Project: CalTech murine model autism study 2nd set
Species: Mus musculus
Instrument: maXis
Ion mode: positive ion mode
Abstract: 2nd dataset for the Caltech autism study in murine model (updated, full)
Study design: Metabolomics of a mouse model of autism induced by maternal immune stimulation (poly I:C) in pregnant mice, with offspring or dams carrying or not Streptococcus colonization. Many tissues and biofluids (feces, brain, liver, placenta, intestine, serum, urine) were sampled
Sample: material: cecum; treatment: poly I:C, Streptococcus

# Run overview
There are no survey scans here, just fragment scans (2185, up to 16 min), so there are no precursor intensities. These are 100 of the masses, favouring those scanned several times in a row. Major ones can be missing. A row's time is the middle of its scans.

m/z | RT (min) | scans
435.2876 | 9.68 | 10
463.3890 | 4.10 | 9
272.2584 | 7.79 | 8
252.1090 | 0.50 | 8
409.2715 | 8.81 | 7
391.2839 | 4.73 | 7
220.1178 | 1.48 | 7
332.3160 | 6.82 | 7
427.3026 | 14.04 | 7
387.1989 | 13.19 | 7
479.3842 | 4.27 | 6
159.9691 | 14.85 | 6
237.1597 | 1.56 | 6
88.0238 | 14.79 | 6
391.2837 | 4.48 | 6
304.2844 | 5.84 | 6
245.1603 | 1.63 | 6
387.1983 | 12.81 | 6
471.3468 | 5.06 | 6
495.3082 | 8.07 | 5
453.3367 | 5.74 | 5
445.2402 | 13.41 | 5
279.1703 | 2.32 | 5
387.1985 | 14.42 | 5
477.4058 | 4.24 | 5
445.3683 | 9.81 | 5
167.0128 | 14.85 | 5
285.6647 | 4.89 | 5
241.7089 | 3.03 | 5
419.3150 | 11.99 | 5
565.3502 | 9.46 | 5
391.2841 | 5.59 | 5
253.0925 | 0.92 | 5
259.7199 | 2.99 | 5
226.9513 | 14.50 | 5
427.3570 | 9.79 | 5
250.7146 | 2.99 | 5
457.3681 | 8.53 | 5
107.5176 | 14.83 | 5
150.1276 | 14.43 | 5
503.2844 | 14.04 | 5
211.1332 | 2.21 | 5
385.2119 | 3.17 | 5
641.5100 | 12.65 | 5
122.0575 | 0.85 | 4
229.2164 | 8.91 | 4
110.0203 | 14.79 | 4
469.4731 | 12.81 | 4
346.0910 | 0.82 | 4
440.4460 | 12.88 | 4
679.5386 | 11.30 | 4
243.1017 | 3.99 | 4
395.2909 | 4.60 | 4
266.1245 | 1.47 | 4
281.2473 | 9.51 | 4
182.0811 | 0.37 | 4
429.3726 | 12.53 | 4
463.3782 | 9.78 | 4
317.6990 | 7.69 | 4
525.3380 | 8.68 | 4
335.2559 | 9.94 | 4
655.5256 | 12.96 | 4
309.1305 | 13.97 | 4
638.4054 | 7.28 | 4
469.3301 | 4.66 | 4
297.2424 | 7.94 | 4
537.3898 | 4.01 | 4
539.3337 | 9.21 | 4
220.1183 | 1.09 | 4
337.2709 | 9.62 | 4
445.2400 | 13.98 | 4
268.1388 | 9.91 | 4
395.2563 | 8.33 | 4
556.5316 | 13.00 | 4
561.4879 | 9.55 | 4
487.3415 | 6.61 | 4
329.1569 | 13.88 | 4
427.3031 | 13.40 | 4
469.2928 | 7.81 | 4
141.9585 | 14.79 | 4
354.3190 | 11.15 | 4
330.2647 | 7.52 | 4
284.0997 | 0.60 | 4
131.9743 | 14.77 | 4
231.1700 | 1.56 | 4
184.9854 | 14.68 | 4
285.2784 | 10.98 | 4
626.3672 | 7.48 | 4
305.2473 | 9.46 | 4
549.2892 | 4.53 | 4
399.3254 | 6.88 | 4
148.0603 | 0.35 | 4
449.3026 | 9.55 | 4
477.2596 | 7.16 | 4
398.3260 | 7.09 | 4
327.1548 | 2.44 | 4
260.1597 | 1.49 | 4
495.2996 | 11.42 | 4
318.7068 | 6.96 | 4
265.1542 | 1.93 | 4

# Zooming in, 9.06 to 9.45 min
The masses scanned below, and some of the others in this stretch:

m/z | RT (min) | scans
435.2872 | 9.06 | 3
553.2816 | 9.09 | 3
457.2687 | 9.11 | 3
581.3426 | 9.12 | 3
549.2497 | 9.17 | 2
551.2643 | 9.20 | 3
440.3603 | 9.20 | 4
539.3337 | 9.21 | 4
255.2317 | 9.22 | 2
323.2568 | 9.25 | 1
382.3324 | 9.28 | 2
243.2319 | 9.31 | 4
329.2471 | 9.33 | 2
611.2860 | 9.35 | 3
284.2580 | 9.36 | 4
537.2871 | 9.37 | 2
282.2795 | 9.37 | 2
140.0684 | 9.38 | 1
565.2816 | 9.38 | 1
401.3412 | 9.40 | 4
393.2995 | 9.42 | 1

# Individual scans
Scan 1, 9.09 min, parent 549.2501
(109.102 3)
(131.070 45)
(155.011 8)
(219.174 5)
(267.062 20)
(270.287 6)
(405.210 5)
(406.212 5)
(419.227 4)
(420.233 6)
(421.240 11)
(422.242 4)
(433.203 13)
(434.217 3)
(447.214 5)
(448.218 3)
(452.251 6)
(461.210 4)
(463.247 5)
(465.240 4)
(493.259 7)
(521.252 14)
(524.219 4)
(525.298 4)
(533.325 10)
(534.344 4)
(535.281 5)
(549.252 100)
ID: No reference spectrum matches. Formula: undetermined. Mass differences fit CO to 521.252, C3H2O3 to 463.247. Small ions: 109.102 C8H13+.

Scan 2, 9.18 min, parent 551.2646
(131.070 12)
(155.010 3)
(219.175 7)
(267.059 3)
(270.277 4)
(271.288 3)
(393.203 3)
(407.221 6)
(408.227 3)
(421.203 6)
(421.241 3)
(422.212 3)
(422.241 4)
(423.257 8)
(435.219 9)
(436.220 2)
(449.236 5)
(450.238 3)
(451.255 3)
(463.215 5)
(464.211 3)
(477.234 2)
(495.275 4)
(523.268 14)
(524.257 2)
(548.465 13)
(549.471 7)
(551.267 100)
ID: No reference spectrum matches. Formula: undetermined. Mass differences fit HCN to 524.257, CO to 523.268.

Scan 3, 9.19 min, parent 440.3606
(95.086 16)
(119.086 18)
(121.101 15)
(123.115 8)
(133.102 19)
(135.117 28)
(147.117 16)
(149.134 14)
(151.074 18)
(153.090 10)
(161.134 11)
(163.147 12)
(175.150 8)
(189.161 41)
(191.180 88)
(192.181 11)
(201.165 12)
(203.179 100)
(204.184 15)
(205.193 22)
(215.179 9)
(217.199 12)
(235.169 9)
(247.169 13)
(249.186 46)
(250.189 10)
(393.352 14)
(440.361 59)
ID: Composition C30H47O2+; not identified further. What was isolated is the M+1 isotope of that ion.

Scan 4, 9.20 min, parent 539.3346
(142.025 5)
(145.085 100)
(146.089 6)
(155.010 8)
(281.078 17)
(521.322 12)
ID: Ion formula probably C26H52O9P+.
Peak formulas, by exact mass: 521.322 = C26H50O8P+; 281.078 = C10H18O7P+; 155.010 = C3H8O5P+; 145.085 = C7H13O3+

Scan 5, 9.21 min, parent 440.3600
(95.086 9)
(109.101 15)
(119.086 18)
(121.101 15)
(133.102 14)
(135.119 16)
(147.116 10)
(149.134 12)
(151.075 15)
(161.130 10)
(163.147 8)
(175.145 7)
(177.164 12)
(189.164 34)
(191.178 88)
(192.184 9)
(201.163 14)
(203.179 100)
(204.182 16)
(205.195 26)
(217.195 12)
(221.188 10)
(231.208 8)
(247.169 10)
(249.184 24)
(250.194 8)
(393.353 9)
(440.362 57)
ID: Ion formula probably C30H47O2+. What was isolated is the M+1 isotope of that ion.

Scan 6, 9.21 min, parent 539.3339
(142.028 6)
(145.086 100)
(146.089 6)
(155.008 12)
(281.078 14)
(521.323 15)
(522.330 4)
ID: Ion formula probably C26H52O9P+.
Peak formulas, by exact mass: 521.323 = C26H50O8P+; 281.078 = C10H18O7P+; 145.086 = C7H13O3+

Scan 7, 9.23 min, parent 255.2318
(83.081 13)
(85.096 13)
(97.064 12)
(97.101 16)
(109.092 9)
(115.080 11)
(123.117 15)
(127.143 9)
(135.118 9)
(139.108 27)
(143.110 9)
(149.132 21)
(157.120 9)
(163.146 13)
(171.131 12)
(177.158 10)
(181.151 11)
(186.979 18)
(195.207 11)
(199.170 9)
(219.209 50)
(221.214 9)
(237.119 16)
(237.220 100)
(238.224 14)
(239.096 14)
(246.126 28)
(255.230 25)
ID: Composition C16H31O2+; not identified further.

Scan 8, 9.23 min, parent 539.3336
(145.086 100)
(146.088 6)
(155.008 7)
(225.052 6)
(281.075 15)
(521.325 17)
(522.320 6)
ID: Ion formula probably C26H52O9P+.
Peak formulas, by exact mass: 521.325 = C26H50O8P+; 225.052 = C7H14O6P+; 145.086 = C7H13O3+

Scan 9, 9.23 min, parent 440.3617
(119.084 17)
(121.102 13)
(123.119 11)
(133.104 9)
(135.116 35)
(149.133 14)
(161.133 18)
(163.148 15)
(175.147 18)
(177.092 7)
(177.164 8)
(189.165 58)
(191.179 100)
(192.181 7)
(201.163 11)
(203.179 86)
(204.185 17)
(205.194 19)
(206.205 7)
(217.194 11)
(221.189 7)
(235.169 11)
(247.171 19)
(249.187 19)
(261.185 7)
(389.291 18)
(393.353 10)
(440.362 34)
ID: Ion formula probably C30H47O2+. What was isolated is the M+1 isotope of that ion.

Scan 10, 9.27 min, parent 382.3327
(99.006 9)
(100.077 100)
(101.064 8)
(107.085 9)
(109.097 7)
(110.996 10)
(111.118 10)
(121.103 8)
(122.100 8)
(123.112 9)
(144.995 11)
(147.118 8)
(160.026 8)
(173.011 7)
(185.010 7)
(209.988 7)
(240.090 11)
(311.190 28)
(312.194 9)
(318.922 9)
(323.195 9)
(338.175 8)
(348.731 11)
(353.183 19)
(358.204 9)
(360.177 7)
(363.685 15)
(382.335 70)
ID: Composition C23H44NO3+; not identified further.
Peak formulas, by exact mass: 382.335 = C23H44NO3+ (precursor); 111.118 = C8H15+; 107.085 = C8H11+; 100.077 = C5H10NO+

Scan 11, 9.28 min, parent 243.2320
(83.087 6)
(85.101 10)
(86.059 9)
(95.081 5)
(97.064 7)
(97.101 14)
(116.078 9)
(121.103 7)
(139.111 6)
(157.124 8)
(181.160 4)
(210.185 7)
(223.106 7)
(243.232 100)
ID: Ion C15H31O2+, likely [M+H]+ of C15H30O2; structure open.

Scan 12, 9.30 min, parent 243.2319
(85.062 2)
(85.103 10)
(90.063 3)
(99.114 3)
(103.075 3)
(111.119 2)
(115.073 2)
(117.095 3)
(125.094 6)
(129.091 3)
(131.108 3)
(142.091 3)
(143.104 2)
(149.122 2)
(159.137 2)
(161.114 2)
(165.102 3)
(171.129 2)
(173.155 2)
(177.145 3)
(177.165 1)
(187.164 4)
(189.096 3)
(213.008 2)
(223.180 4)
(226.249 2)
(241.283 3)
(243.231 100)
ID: Ion C15H31O2+, likely [M+H]+ of C15H30O2; structure open.

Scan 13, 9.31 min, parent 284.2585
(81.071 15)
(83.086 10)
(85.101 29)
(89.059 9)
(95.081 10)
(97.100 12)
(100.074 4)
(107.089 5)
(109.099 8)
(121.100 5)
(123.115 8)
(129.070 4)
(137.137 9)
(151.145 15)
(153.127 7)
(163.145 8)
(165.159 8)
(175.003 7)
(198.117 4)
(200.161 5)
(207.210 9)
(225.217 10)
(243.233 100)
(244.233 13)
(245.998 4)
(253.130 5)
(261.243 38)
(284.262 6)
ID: Ion formula probably C17H34NO2+. This scan alone may not settle the call.
Peak formulas, by exact mass: 284.262 = C17H34NO2+ (precursor); 243.233 = C15H31O2+; 207.210 = C15H27+; 153.127 = C10H17O+; 97.100 = C7H13+; 85.101 = C6H13+; 83.086 = C6H11+

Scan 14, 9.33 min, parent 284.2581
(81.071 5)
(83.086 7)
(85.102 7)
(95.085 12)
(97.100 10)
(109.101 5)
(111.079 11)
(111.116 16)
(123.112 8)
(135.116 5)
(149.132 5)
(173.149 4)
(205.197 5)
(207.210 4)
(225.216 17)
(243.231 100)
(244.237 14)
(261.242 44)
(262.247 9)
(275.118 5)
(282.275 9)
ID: Composition C17H34NO2+; not identified further.
Peak formulas, by exact mass: 243.231 = C15H31O2+; 207.210 = C15H27+; 149.132 = C11H17+; 135.116 = C10H15+; 111.116 = C8H15+; 109.101 = C8H13+; 95.085 = C7H11+; 85.102 = C6H13+; 83.086 = C6H11+; 81.071 = C6H9+

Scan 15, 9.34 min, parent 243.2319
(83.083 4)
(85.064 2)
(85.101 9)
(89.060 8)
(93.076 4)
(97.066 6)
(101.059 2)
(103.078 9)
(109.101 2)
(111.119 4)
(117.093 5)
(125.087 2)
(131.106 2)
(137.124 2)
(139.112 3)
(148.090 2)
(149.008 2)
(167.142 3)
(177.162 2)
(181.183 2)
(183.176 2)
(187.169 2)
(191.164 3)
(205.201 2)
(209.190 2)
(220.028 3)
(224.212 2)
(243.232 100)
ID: Composition C15H31O2+; not identified further.

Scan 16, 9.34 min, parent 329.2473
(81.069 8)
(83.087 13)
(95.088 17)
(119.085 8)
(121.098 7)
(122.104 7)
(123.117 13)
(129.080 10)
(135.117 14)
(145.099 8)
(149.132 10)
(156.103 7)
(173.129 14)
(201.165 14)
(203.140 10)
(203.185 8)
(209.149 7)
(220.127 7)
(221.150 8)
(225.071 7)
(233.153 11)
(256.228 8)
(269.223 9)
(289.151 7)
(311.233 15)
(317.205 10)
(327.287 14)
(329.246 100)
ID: Ion formula probably C22H33O2+.

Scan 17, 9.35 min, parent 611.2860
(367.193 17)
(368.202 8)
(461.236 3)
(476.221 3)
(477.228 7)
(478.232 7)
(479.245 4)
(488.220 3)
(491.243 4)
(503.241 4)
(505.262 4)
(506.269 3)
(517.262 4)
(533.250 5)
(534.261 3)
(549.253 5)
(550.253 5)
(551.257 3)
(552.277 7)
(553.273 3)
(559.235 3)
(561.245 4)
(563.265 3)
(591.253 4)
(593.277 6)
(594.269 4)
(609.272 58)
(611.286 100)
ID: Ion formula probably C35H39N4O6+.

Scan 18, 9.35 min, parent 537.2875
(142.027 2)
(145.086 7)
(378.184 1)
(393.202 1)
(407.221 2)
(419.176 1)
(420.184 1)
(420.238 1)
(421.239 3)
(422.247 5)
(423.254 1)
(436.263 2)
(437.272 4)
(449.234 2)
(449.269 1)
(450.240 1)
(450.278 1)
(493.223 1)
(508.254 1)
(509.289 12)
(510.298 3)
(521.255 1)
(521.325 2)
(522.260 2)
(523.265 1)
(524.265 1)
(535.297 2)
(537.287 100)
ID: Ion C33H37N4O3+, likely [M+H]+ of C33H36N4O3; structure open. Likely class: Tetrapyrroles and derivatives.
Peak formulas, by exact mass: 537.287 = C33H37N4O3+ (precursor); 522.260 = C32H34N4O3+•; 521.255 = C32H33N4O3+; 509.289 = C32H37N4O2+; 493.223 = C30H29N4O3+; 450.240 = C29H30N4O+•; 449.269 = C30H33N4+; 449.234 = C29H29N4O+; 437.272 = C29H33N4+; 423.254 = C28H31N4+; 421.239 = C28H29N4+; 419.176 = C28H23N2O2+; 145.086 = C7H13O3+

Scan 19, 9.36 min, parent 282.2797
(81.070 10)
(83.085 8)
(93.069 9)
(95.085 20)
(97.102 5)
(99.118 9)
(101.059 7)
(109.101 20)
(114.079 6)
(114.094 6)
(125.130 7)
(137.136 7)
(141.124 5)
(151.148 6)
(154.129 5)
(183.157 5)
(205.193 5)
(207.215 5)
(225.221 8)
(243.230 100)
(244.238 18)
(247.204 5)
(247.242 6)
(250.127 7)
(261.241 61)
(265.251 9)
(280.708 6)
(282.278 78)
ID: Ion formula probably C18H36NO+. Some main peaks are unassigned, so the spectrum may be mixed.

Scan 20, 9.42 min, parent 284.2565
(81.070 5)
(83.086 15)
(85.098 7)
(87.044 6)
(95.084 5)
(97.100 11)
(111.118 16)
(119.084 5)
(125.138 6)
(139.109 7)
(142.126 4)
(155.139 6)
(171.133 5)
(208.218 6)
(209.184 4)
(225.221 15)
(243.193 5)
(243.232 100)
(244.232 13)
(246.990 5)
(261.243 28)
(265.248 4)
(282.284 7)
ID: Composition C17H34NO2+; not identified further.
Peak formulas, by exact mass: 243.232 = C15H31O2+; 225.221 = C15H29O+; 111.118 = C8H15+; 97.100 = C7H13+; 87.044 = C4H7O2+; 83.086 = C6H11+; 81.070 = C6H9+

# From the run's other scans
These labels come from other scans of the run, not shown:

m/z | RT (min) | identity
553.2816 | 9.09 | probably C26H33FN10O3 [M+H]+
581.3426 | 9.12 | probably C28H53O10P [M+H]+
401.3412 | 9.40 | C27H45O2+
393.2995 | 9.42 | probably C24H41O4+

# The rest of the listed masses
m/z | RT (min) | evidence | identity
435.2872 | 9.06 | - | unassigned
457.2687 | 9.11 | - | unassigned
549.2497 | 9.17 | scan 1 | unassigned
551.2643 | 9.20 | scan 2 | unassigned
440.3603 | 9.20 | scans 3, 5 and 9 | perhaps an isotope peak of C30H47O2+
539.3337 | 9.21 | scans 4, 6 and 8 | tentatively C26H52O9P+
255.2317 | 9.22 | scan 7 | probably C16H31O2+
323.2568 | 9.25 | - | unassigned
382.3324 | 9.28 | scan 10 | C23H44NO3+
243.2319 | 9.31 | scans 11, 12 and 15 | probably C15H30O2 [M+H]+
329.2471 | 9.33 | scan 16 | tentatively C22H33O2+
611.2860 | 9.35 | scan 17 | tentatively C35H39N4O6+
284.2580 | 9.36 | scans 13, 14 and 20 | tentatively C17H34NO2+
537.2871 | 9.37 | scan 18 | probably C33H36N4O3 [M+H]+
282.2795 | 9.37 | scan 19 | tentatively C18H36NO+ (the spectrum may be mixed)
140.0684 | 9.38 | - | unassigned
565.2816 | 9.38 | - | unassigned